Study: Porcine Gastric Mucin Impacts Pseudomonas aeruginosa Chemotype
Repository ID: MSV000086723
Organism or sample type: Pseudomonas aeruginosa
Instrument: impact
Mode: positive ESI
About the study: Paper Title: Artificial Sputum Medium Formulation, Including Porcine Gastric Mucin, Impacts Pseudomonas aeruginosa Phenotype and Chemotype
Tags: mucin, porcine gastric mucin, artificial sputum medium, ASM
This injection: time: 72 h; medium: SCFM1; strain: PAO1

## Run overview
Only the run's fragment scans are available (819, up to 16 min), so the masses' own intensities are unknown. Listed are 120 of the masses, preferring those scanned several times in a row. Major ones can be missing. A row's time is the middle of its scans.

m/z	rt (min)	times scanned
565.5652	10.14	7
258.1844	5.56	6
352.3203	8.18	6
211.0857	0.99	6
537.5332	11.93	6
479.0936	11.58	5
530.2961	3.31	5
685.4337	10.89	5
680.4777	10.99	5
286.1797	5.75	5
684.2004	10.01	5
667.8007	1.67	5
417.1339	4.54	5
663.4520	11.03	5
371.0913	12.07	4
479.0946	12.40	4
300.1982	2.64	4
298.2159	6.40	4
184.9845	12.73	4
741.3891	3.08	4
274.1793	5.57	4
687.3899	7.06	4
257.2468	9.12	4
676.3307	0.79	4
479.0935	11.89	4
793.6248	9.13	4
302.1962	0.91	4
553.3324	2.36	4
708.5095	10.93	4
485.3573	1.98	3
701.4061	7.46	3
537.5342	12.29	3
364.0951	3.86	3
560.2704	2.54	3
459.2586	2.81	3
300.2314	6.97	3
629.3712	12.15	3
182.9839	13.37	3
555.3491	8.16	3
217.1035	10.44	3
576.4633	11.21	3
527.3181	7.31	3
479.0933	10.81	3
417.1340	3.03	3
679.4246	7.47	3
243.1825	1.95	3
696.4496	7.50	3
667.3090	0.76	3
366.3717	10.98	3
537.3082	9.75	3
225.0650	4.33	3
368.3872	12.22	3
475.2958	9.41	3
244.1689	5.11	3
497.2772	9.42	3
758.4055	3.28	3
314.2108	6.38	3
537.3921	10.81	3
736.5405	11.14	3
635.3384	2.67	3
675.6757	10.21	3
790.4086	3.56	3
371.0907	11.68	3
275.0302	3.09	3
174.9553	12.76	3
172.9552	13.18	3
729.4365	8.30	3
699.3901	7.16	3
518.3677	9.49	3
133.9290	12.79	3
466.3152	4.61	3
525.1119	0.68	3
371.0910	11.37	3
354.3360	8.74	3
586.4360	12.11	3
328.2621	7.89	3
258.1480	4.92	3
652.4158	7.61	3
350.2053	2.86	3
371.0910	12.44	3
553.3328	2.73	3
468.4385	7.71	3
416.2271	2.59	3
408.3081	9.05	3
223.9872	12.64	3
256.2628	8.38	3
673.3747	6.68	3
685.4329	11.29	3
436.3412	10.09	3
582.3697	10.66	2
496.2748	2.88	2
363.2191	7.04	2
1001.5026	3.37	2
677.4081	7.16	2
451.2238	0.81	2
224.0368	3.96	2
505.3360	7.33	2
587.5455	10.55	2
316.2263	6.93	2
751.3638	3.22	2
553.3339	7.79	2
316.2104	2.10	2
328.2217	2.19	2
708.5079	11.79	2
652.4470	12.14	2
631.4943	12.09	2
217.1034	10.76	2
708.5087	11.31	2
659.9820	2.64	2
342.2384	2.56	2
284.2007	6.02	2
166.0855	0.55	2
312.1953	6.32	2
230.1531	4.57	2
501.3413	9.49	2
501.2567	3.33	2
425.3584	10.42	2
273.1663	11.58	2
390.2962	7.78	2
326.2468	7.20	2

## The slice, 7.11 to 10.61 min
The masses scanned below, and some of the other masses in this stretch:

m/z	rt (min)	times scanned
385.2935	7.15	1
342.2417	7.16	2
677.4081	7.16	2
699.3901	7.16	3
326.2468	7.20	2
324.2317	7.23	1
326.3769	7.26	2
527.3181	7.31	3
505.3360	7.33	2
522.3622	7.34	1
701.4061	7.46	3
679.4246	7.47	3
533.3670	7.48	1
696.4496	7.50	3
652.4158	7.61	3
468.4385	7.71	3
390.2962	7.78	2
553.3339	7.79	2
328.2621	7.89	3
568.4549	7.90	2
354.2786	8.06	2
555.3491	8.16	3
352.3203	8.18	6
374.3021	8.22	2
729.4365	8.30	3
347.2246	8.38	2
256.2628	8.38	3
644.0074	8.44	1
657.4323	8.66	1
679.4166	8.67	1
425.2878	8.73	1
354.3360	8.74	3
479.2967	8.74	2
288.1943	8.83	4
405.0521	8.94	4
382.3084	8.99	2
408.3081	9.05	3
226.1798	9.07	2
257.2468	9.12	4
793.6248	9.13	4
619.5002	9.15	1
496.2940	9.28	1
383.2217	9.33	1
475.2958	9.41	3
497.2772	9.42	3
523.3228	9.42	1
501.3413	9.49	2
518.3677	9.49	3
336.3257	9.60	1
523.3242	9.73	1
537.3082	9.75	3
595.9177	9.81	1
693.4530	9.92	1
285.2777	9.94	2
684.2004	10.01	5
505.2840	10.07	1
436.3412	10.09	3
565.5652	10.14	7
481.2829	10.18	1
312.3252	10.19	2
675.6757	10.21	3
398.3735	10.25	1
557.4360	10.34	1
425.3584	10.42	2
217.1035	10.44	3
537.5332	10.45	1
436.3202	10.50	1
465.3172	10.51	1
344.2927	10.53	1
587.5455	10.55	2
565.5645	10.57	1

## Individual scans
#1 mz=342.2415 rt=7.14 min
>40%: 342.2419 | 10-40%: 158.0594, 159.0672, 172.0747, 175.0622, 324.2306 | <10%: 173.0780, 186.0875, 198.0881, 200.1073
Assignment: Likely formula C22H31NO2 ([M+H]+, ion C22H32NO2+). Estimated probability 0.91.
Annotated peaks:
342.2419 = precursor
324.2306 = C22H30NO+ (H2O lost)
200.1073 = C13H14NO+
175.0622 = C10H9NO2+•
172.0747 = C11H10NO+
159.0672 = C10H9NO+•
158.0594 = C10H8NO+

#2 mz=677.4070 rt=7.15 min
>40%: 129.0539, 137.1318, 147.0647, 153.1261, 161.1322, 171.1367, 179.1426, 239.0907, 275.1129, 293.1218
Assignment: Likely formula C34H60O13 ([M+H]+, ion C34H61O13+). Estimated probability 0.79.
Ranked candidates for C34H60O13 [M+H]+:
CCCCCCCC=CC(CC(=O)O)OC(=O)CC(CCCCCCC)OC1OC(C)C(O)C(O)C1OC1OC(C)C(O)C(O)C1O (in silico): 10%
CCCCCC=CCCC(CC(=O)OC(CCCCCCC)CC(=O)O)OC1OC(C)C(O)C(O)C1OC1OC(C)C(O)C(O)C1O: 3%
other: 87%
Annotated peaks:
293.1218 = C12H21O8+
275.1129 = C12H19O7+
239.0907 = C12H15O5+
179.1426 = C12H19O+
171.1367 = C10H19O2+
161.1322 = C12H17+
153.1261 = C10H17O+
147.0647 = C6H11O4+
137.1318 = C10H17+
129.0539 = C6H9O3+

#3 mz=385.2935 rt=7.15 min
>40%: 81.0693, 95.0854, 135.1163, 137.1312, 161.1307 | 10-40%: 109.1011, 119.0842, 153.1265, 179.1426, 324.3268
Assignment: Best ion formula, uncertain: C22H41O5+. Estimated probability 0.72.
Annotated peaks:
179.1426 = C12H19O+
153.1265 = C10H17O+
137.1312 = C10H17+
135.1163 = C10H15+
119.0842 = C9H11+
109.1011 = C8H13+
95.0854 = C7H11+
81.0693 = C6H9+

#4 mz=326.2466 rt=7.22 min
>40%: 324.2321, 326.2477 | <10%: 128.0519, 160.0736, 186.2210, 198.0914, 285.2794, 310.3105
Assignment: The ion is C22H32NO+.

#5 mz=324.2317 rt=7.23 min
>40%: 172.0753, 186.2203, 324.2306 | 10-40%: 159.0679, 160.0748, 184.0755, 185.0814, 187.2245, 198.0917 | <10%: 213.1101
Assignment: Best ion formula, uncertain: C22H30NO+.

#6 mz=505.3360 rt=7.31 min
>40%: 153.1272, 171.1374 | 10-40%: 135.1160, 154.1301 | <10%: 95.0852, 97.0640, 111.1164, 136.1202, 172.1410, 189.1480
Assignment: Putatively Rha-C10-C10 (C26H48O9, [M+H]+): CCCCCCCC(CC(=O)O)OC(=O)CC(CCCCCCC)OC1OC(C)C(O)C(O)C1O A positional isomer or stereoisomer could give the same spectrum.
Annotated peaks:
189.1480 = C10H21O3+
171.1374 = C10H19O2+
153.1272 = C10H17O+
135.1160 = C10H15+
111.1164 = C8H15+
97.0640 = C6H9O+
95.0852 = C7H11+

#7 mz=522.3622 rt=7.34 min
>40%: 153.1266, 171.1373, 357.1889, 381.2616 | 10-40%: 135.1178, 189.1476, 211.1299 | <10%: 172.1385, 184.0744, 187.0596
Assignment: Comes out with scan 6, and together they fit one molecule, C26H48O9, as [M+H]+ there and [M+NH4]+ here. [M+NH4]+ of C26H48O9; a weak lead is Rha-C10-C10, CCCCCCCC(CC(=O)O)OC(=O)CC(CCCCCCC)OC1OC(C)C(O)C(O)C1O or something close to it.

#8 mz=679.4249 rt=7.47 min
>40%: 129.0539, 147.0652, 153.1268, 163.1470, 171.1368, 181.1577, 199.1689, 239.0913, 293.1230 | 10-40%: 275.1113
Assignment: [M+H]+ of C34H62O13; a weak lead is CCCCCCCCCC(CC(=O)OC(CCCCCCC)CC(=O)O)OC1OC(C)C(O)C(O)C1OC1OC(C)C(O)C(O)C1O or something close to it. Estimated probability 0.52.
Ranked candidates for C34H62O13 [M+H]+:
CCCCCCCCCC(CC(=O)OC(CCCCCCC)CC(=O)O)OC1OC(C)C(O)C(O)C1OC1OC(C)C(O)C(O)C1O: 18%
CCCCCCCCCC(CC(=O)O)OC(=O)CC(CCCCCCC)OC1OC(C)C(O)C(O)C1OC1OC(C)C(O)C(O)C1O: 14%
other: 68%
Annotated peaks:
293.1230 = C12H21O8+
275.1113 = C12H19O7+
239.0913 = C12H15O5+
199.1689 = C12H23O2+
181.1577 = C12H21O+
171.1368 = C10H19O2+
163.1470 = C12H19+
153.1268 = C10H17O+
147.0652 = C6H11O4+
129.0539 = C6H9O3+

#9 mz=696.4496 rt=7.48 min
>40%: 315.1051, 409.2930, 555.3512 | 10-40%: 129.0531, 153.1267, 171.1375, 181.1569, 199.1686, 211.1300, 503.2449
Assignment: Comes out with scan 8, and together they fit one molecule, C34H62O13, as [M+H]+ there and [M+NH4]+ here. That would make the ion C34H66NO13+.

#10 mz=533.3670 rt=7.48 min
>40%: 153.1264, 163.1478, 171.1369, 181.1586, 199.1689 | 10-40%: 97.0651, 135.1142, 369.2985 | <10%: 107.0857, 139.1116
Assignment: [M+H]+ of C28H52O9; a weak lead is CCCCCCCCCC(CC(=O)OC(CCCCCCC)CC(=O)O)OC1OC(C)C(O)C(O)C1O or something close to it. Estimated probability 0.52.
Ranked candidates for C28H52O9 [M+H]+:
CCCCCCCCCC(CC(=O)OC(CCCCCCC)CC(=O)O)OC1OC(C)C(O)C(O)C1O: 13%
CCCCCCCCCC(CC(=O)O)OC(=O)CC(CCCCCCC)OC1OC(C)C(O)C(O)C1O: 13%
other: 74%
Annotated peaks:
369.2985 = C22H41O4+
199.1689 = C12H23O2+
181.1586 = C12H21O+
171.1369 = C10H19O2+
163.1478 = C12H19+
153.1264 = C10H17O+
139.1116 = C9H15O+
107.0857 = C8H11+
97.0651 = C6H9O+

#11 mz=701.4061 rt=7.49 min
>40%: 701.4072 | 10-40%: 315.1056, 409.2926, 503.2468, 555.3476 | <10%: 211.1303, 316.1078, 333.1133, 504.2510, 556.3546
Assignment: Comes out with scan 8, and the two masses fit one molecule, C34H62O13, as [M+H]+ there and [M+Na]+ here. From this scan alone: [M+Na]+ of C34H62O13; a weak lead is CCCCCCCCCC(CC(=O)O)OC(=O)CC(CCCCCCC)OC1OC(C)C(O)C(O)C1OC1OC(C)C(O)C(O)C1O or something close to it. Estimated probability 0.52. Class: Fatty Acyls.
Ranked candidates for C34H62O13 [M+Na]+:
CCCCCCCCCC(CC(=O)O)OC(=O)CC(CCCCCCC)OC1OC(C)C(O)C(O)C1OC1OC(C)C(O)C(O)C1O: 38%
other: 62%
Annotated peaks:
701.4072 = precursor
555.3476 = C28H52NaO9+
333.1133 = C12H22NaO9+
315.1056 = C14H19O8+
211.1303 = C10H20NaO3+

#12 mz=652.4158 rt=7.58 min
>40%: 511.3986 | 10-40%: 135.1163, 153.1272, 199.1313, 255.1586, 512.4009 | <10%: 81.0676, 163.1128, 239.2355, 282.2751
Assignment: The ion is C32H63NO10P+. Estimated probability 0.98.
Annotated peaks:
511.3986 = C30H55O6+
255.1586 = C14H23O4+
239.2355 = C16H31O+
199.1313 = C11H19O3+
153.1272 = C10H17O+
135.1163 = C10H15+

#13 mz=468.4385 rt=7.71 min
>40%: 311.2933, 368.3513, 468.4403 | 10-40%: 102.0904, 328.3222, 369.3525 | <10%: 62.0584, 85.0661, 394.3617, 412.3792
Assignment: [M+H]+ of C29H57NO3; a weak lead is CCCCCCCCCCCCCCCCCC(=O)OCCN1C(C)(C)CC(O)CC1(C)C or something close to it. Estimated probability 0.69.
Annotated peaks:
468.4403 = precursor
412.3792 = C25H50NO3+ (C4H8 lost)
368.3513 = C23H46NO2+
311.2933 = C20H39O2+
102.0904 = C5H12NO+

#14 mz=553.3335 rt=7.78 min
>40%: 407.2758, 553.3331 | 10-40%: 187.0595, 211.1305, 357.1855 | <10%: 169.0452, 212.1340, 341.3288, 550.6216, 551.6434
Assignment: Likely formula C28H50O9 ([M+Na]+, ion C28H50NaO9+). Estimated probability 0.92.
Ranked candidates for C28H50O9 [M+Na]+:
CCCCCCC=CCC(CC(=O)OC(CCCCCCC)CC(=O)O)OC1OC(C)C(O)C(O)C1O: 12%
CCCCCCCC=CC(CC(=O)O)OC(=O)CC(CCCCCCC)OC1OC(C)C(O)C(O)C1O (in silico): 11%
other: 77%
Annotated peaks:
553.3331 = precursor
407.2758 = C22H40NaO5+
357.1855 = C16H30NaO7+
211.1305 = C10H20NaO3+
187.0595 = C8H11O5+

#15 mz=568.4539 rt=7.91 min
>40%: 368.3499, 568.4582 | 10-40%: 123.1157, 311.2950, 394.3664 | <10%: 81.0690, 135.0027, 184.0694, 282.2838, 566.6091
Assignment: Likely formula C33H61NO6 ([M+H]+, ion C33H62NO6+). A better scan would help confirm this. Estimated probability 0.87.
Ranked candidates for C33H61NO6 [M+H]+:
CCCCCCCCCCCCCCCCCC(=O)OCCN1C(C)(C)CC(OC(=O)CCC(=O)O)CC1(C)C (in silico): 18%
other: 82%
Annotated peaks:
568.4582 = precursor
394.3664 = C25H48NO2+
368.3499 = C23H46NO2+
123.1157 = C9H15+
81.0690 = C6H9+

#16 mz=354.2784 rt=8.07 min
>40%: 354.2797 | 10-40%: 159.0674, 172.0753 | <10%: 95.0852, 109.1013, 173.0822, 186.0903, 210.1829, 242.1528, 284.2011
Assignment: Likely formula C24H35NO ([M+H]+, ion C24H36NO+). Estimated probability 0.96. Class: Quinolines and derivatives.
Ranked candidates for C24H35NO [M+H]+:
CCCCCCCCC=CCCCCCc1cc(=O)c2ccccc2[nH]1 (in silico): 12%
other: 88%
Annotated peaks:
354.2797 = precursor
284.2011 = C19H26NO+ (C5H10 lost)
242.1528 = C16H20NO+
186.0903 = C12H12NO+
173.0822 = C11H11NO+•
172.0753 = C11H10NO+
159.0674 = C10H9NO+•
109.1013 = C8H13+
95.0852 = C7H11+

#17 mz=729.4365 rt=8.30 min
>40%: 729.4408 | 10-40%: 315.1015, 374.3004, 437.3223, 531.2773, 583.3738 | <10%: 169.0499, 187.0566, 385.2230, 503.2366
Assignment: Likely formula C36H66O13 ([M+Na]+, ion C36H66NaO13+). A better scan would help confirm this. Estimated probability 0.81.
Ranked candidates for C36H66O13 [M+Na]+:
CCCCCCCCCC(CC(=O)O)OC(=O)CC(CCCCCCCCC)OC1OC(C)C(O)C(O)C1OC1OC(C)C(O)C(O)C1O: 39%
other: 61%
Annotated peaks:
315.1015 = C21H15O3+
187.0566 = C6H12NaO5+

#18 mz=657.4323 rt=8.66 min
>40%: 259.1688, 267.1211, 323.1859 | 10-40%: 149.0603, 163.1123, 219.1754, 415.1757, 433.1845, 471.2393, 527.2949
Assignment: Likely formula C39H60O8 ([M+H]+, ion C39H61O8+). A better scan would help confirm this. Estimated probability 0.74.
Ranked candidates for C39H60O8 [M+H]+:
CC(C)(C)c1cc(CCC(=O)OCC(CO)(CO)COC(=O)CCc2cc(C(C)(C)C)c(O)c(C(C)(C)C)c2)cc(C(C)(C)C)c1O: 28%
CC(C)(C)c1cc(CCC(=O)OCC(C)(COC(=O)CCc2cc(C(C)(C)C)c(O)c(C(C)(C)C)c2)C(O)O)cc(C(C)(C)C)c1O: 4%
other: 68%
Annotated peaks:
433.1845 = C23H29O8+
415.1757 = C23H27O7+
267.1211 = C14H19O5+
259.1688 = C17H23O2+

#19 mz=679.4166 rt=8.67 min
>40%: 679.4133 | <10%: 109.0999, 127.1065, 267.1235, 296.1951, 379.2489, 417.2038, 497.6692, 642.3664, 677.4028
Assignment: Comes out with scan 18, and the two masses fit one molecule, C39H60O8, as [M+H]+ there and [M+Na]+ here. The ion is then C39H60NaO8+.

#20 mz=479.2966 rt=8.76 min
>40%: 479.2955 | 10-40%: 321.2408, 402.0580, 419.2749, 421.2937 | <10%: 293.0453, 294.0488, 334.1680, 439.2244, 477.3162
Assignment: Best ion formula, uncertain: C25H44NaO7+.

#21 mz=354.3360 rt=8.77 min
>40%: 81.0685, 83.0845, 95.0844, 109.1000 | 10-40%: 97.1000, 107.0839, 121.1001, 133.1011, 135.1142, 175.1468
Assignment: Likely formula C22H43NO2 ([M+H]+, ion C22H44NO2+). Estimated probability 0.72.
Annotated peaks:
175.1468 = C13H19+
133.1011 = C10H13+
121.1001 = C9H13+
109.1000 = C8H13+
97.1000 = C7H13+
95.0844 = C7H11+
83.0845 = C6H11+

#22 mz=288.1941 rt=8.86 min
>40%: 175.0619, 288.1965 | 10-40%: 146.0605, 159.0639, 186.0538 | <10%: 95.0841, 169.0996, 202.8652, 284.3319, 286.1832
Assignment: The ion is C18H26NO2+. A better scan would help confirm this. Estimated probability 0.93.
Annotated peaks:
288.1965 = precursor
175.0619 = C10H9NO2+•
169.0996 = C13H13+
146.0605 = C9H8NO+

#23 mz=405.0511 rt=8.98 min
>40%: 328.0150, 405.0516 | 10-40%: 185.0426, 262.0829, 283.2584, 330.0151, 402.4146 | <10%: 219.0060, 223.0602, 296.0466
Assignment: Best ion formula, uncertain: C24H18ClS2+. A better scan would help confirm this.

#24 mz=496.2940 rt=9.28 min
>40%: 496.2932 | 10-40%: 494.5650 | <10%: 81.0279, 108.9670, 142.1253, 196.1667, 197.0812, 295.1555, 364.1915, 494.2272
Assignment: Best ion formula, uncertain: C28H44NNaO3P+. This ion alone may not settle the call.

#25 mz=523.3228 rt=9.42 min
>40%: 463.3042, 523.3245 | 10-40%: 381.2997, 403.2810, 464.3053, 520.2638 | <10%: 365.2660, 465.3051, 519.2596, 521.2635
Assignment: [M+Na]+ of C27H48O8; a weak lead is 2,3-diacetyloxypropyl 12-acetyloxyoctadecanoate, CCCCCCC(CCCCCCCCCCC(=O)OCC(COC(C)=O)OC(C)=O)OC(C)=O or something close to it. Estimated probability 0.51.
Ranked candidates for C27H48O8 [M+Na]+:
2,3-diacetyloxypropyl 12-acetyloxyoctadecanoate, CCCCCCC(CCCCCCCCCCC(=O)OCC(COC(C)=O)OC(C)=O)OC(C)=O: 37%
1,3-diacetyloxypropan-2-yl 12-acetyloxyoctadecanoate, CCCCCCC(CCCCCCCCCCC(=O)OC(COC(C)=O)COC(C)=O)OC(C)=O: 7%
CCCCCCCC(CCCCCCCCCC(=O)OCC(COC(C)=O)OC(C)=O)OC(C)=O: 6%
2,3-diacetyloxypropyl 3-acetyloxyoctadecanoate, CCCCCCCCCCCCCCCC(CC(=O)OCC(COC(C)=O)OC(C)=O)OC(C)=O: 3%
other: 47%
Annotated peaks:
523.3245 = precursor
463.3042 = C27H43O6+
381.2997 = C23H41O4+

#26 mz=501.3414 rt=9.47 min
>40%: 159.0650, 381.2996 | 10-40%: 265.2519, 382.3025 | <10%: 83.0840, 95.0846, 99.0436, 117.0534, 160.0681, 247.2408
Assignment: Elutes with scan 25, and together they fit one molecule, C27H48O8, as [M+Na]+ there and [M+H]+ here. That would make the ion C27H49O8+.
Annotated peaks:
381.2996 = C23H41O4+
265.2519 = C18H33O+
159.0650 = C7H11O4+
117.0534 = C5H9O3+
99.0436 = C5H7O2+
95.0846 = C7H11+

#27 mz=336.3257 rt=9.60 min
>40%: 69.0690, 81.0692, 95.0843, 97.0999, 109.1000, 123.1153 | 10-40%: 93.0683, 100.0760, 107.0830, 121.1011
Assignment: Likely formula C22H41NO ([M+H]+, ion C22H42NO+). Estimated probability 0.91.
Annotated peaks:
121.1011 = C9H13+
109.1000 = C8H13+
100.0760 = C5H10NO+
97.0999 = C7H13+
95.0843 = C7H11+
81.0692 = C6H9+
69.0690 = C5H9+

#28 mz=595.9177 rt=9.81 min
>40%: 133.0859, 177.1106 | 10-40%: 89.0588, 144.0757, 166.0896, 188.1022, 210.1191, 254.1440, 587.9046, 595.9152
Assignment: Small ions: 144.0757 C5H10N3O2+, 133.0859 C6H13O3+, 89.0588 C4H9O2+.

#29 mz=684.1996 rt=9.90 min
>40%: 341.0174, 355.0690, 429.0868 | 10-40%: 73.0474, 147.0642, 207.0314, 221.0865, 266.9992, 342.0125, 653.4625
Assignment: Reads as siloxane background ion. A better scan would help confirm this. Estimated probability 0.93.

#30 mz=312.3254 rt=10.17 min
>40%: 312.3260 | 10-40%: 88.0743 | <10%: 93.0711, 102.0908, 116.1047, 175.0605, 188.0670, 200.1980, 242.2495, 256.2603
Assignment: The ion is C20H42NO+.

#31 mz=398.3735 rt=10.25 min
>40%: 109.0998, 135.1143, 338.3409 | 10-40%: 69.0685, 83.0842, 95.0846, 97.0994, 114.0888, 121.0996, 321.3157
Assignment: Small ions: 95.0846 C7H11+.

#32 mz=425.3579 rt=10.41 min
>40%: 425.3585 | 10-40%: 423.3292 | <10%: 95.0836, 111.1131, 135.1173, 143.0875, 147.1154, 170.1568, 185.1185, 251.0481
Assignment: Small ions: 147.1154 C11H15+.

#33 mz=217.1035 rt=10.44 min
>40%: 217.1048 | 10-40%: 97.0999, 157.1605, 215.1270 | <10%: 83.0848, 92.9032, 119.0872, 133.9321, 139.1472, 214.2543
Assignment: No annotation.

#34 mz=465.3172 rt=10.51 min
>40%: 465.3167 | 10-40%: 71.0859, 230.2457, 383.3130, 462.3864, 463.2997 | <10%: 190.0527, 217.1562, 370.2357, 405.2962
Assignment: Best ion formula, uncertain: C25H46NaO6+.

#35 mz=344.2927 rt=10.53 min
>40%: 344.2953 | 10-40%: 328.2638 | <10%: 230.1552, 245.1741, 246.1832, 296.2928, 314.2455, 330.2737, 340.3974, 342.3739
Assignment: Best ion formula, uncertain: C23H38NO+. A better scan would help confirm this. Estimated probability 0.71.
Annotated peaks:
344.2953 = precursor
328.2638 = C22H34NO+ (CH4 lost)
314.2455 = C21H32NO+ (C2H6 lost)
246.1832 = C16H24NO+ (C7H14 lost)

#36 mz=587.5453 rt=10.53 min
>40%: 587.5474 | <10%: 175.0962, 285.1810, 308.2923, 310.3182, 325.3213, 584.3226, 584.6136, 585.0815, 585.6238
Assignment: The ion is C36H72N2NaO2+. This ion alone may not settle the call.

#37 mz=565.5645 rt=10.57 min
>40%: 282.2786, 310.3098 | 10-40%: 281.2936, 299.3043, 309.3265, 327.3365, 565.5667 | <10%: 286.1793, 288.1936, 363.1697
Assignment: Likely N-[2-(hexadecanoylamino)ethyl]octadecanamide, CCCCCCCCCCCCCCCCCC(=O)NCCNC(=O)CCCCCCCCCCCCCCC or a close isomer (C36H72N2O2, [M+H]+). Estimated probability 0.73.
Annotated peaks:
565.5667 = precursor
327.3365 = C20H43N2O+
310.3098 = C20H40NO+
309.3265 = C20H41N2+
299.3043 = C18H39N2O+
282.2786 = C18H36NO+
281.2936 = C18H37N2+

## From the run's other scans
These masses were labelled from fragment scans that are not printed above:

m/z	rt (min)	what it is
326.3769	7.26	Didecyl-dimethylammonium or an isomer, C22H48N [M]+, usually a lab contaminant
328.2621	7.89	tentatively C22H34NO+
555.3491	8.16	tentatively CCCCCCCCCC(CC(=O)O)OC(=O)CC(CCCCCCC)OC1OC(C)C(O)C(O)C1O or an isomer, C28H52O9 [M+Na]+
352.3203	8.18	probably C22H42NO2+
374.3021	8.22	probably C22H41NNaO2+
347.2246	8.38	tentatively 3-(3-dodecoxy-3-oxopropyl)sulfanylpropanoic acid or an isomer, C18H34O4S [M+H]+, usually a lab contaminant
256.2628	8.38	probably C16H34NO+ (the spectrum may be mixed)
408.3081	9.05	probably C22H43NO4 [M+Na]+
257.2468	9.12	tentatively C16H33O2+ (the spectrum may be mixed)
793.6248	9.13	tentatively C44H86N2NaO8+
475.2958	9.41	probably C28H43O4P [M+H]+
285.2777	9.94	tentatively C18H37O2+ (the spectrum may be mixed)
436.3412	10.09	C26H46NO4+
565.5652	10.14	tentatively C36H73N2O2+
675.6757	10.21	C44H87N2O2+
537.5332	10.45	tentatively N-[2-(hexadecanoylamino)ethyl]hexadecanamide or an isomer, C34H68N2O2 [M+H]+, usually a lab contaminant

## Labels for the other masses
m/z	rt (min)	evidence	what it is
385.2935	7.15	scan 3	tentatively C22H41O5+
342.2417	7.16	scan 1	probably C22H31NO2 [M+H]+
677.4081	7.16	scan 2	probably C34H60O13 [M+H]+
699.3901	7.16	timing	probably [M+Na]+ of the molecule that gives 677.4081 (C34H60O13)
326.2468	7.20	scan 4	probably C22H32NO+
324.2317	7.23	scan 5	tentatively C22H30NO+
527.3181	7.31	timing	probably [M+Na]+ of the molecule that gives 505.3360 (putatively Rha-C10-C10 or an isomer)
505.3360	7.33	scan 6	putatively Rha-C10-C10 or an isomer, C26H48O9 [M+H]+
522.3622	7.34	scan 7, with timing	probably [M+NH4]+ of the molecule that gives 505.3360 (putatively Rha-C10-C10 or an isomer)
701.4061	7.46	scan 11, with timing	tentatively CCCCCCCCCC(CC(=O)O)OC(=O)CC(CCCCCCC)OC1OC(C)C(O)C(O)C1OC1OC(C)C(O)C(O)C1O or an isomer, C34H62O13 [M+Na]+, though it may just be [M+Na]+ of the molecule that gives 679.4246 (C34H62O13)
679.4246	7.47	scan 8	tentatively CCCCCCCCCC(CC(=O)OC(CCCCCCC)CC(=O)O)OC1OC(C)C(O)C(O)C1OC1OC(C)C(O)C(O)C1O or an isomer, C34H62O13 [M+H]+
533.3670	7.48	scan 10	tentatively CCCCCCCCCC(CC(=O)OC(CCCCCCC)CC(=O)O)OC1OC(C)C(O)C(O)C1O or an isomer, C28H52O9 [M+H]+
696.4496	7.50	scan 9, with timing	probably [M+NH4]+ of the molecule that gives 679.4246 (C34H62O13)
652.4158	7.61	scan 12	C32H63NO10P+
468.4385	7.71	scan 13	tentatively CCCCCCCCCCCCCCCCCC(=O)OCCN1C(C)(C)CC(O)CC1(C)C or an isomer, C29H57NO3 [M+H]+, usually a lab contaminant
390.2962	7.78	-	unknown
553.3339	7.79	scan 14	probably C28H50O9 [M+Na]+
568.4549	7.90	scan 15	probably C33H61NO6 [M+H]+
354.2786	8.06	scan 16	probably C24H35NO [M+H]+
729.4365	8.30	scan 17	probably C36H66O13 [M+Na]+
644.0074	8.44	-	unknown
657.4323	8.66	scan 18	probably C39H60O8 [M+H]+
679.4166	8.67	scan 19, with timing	probably [M+Na]+ of the molecule that gives 657.4323 (C39H60O8)
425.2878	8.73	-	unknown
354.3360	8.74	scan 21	probably C22H43NO2 [M+H]+
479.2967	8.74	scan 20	tentatively C25H44NaO7+
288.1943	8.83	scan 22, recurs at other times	probably C18H26NO2+ (perhaps background, or a peak's tail)
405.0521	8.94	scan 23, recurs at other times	tentatively C24H18ClS2+ (perhaps background, or a peak's tail)
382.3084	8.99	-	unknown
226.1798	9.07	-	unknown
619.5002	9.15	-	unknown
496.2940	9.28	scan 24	tentatively C28H44NNaO3P+
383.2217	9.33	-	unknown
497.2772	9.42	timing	probably [M+Na]+ of the molecule that gives 475.2958 (C28H43O4P)
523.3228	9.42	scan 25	tentatively 2,3-diacetyloxypropyl 12-acetyloxyoctadecanoate or an isomer, C27H48O8 [M+Na]+
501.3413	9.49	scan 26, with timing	probably [M+H]+ of the molecule that gives 523.3228 (C27H48O8)
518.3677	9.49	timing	probably [M+NH4]+ of the molecule that gives 523.3228 (C27H48O8)
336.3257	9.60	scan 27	probably C22H41NO [M+H]+
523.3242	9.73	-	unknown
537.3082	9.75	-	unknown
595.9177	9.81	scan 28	unknown
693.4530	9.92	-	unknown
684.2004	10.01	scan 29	probably a siloxane background ion
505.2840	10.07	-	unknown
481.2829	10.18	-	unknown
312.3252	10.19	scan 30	probably C20H42NO+
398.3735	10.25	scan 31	unknown
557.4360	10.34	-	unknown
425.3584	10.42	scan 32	unknown
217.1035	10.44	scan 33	unknown
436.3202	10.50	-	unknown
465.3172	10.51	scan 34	tentatively C25H46NaO6+
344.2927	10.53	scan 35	tentatively C23H38NO+
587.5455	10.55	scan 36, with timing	probably [M+Na]+ of the molecule that gives 565.5645 (likely N-[2-(hexadecanoylamino)ethyl]octadecanamide or an isomer), usually a lab contaminant
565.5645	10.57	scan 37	likely N-[2-(hexadecanoylamino)ethyl]octadecanamide or an isomer, C36H72N2O2 [M+H]+, usually a lab contaminant

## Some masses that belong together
- At 7.16 min, 2 masses probably come from one molecule, C34H60O13: 677.4081 [M+H]+ and 699.3901 [M+Na]+.
- At 7.33 min, 3 masses probably come from one molecule, putatively Rha-C10-C10 or an isomer (C26H48O9): 505.3360 [M+H]+, 527.3181 [M+Na]+ and 522.3622 [M+NH4]+.
- At 7.47 min, 2 masses probably come from one molecule, tentatively CCCCCCCCCC(CC(=O)OC(CCCCCCC)CC(=O)O)OC1OC(C)C(O)C(O)C1OC1OC(C)C(O)C(O)C1O or an isomer (C34H62O13): 679.4246 [M+H]+ and 696.4496 [M+NH4]+.
- At 8.66 min, 2 masses probably come from one molecule, C39H60O8: 657.4323 [M+H]+ and 679.4166 [M+Na]+.
- At 9.41 min, 2 masses probably come from one molecule, C28H43O4P: 475.2958 [M+H]+ and 497.2772 [M+Na]+.
- At 9.42 min, 3 masses probably come from one molecule, tentatively 2,3-diacetyloxypropyl 12-acetyloxyoctadecanoate or an isomer (C27H48O8): 523.3228 [M+Na]+, 501.3413 [M+H]+ and 518.3677 [M+NH4]+.
- At 10.57 min, 2 masses probably come from one molecule, likely N-[2-(hexadecanoylamino)ethyl]octadecanamide or an isomer (C36H72N2O2), usually a lab contaminant: 565.5645 [M+H]+ and 587.5455 [M+Na]+.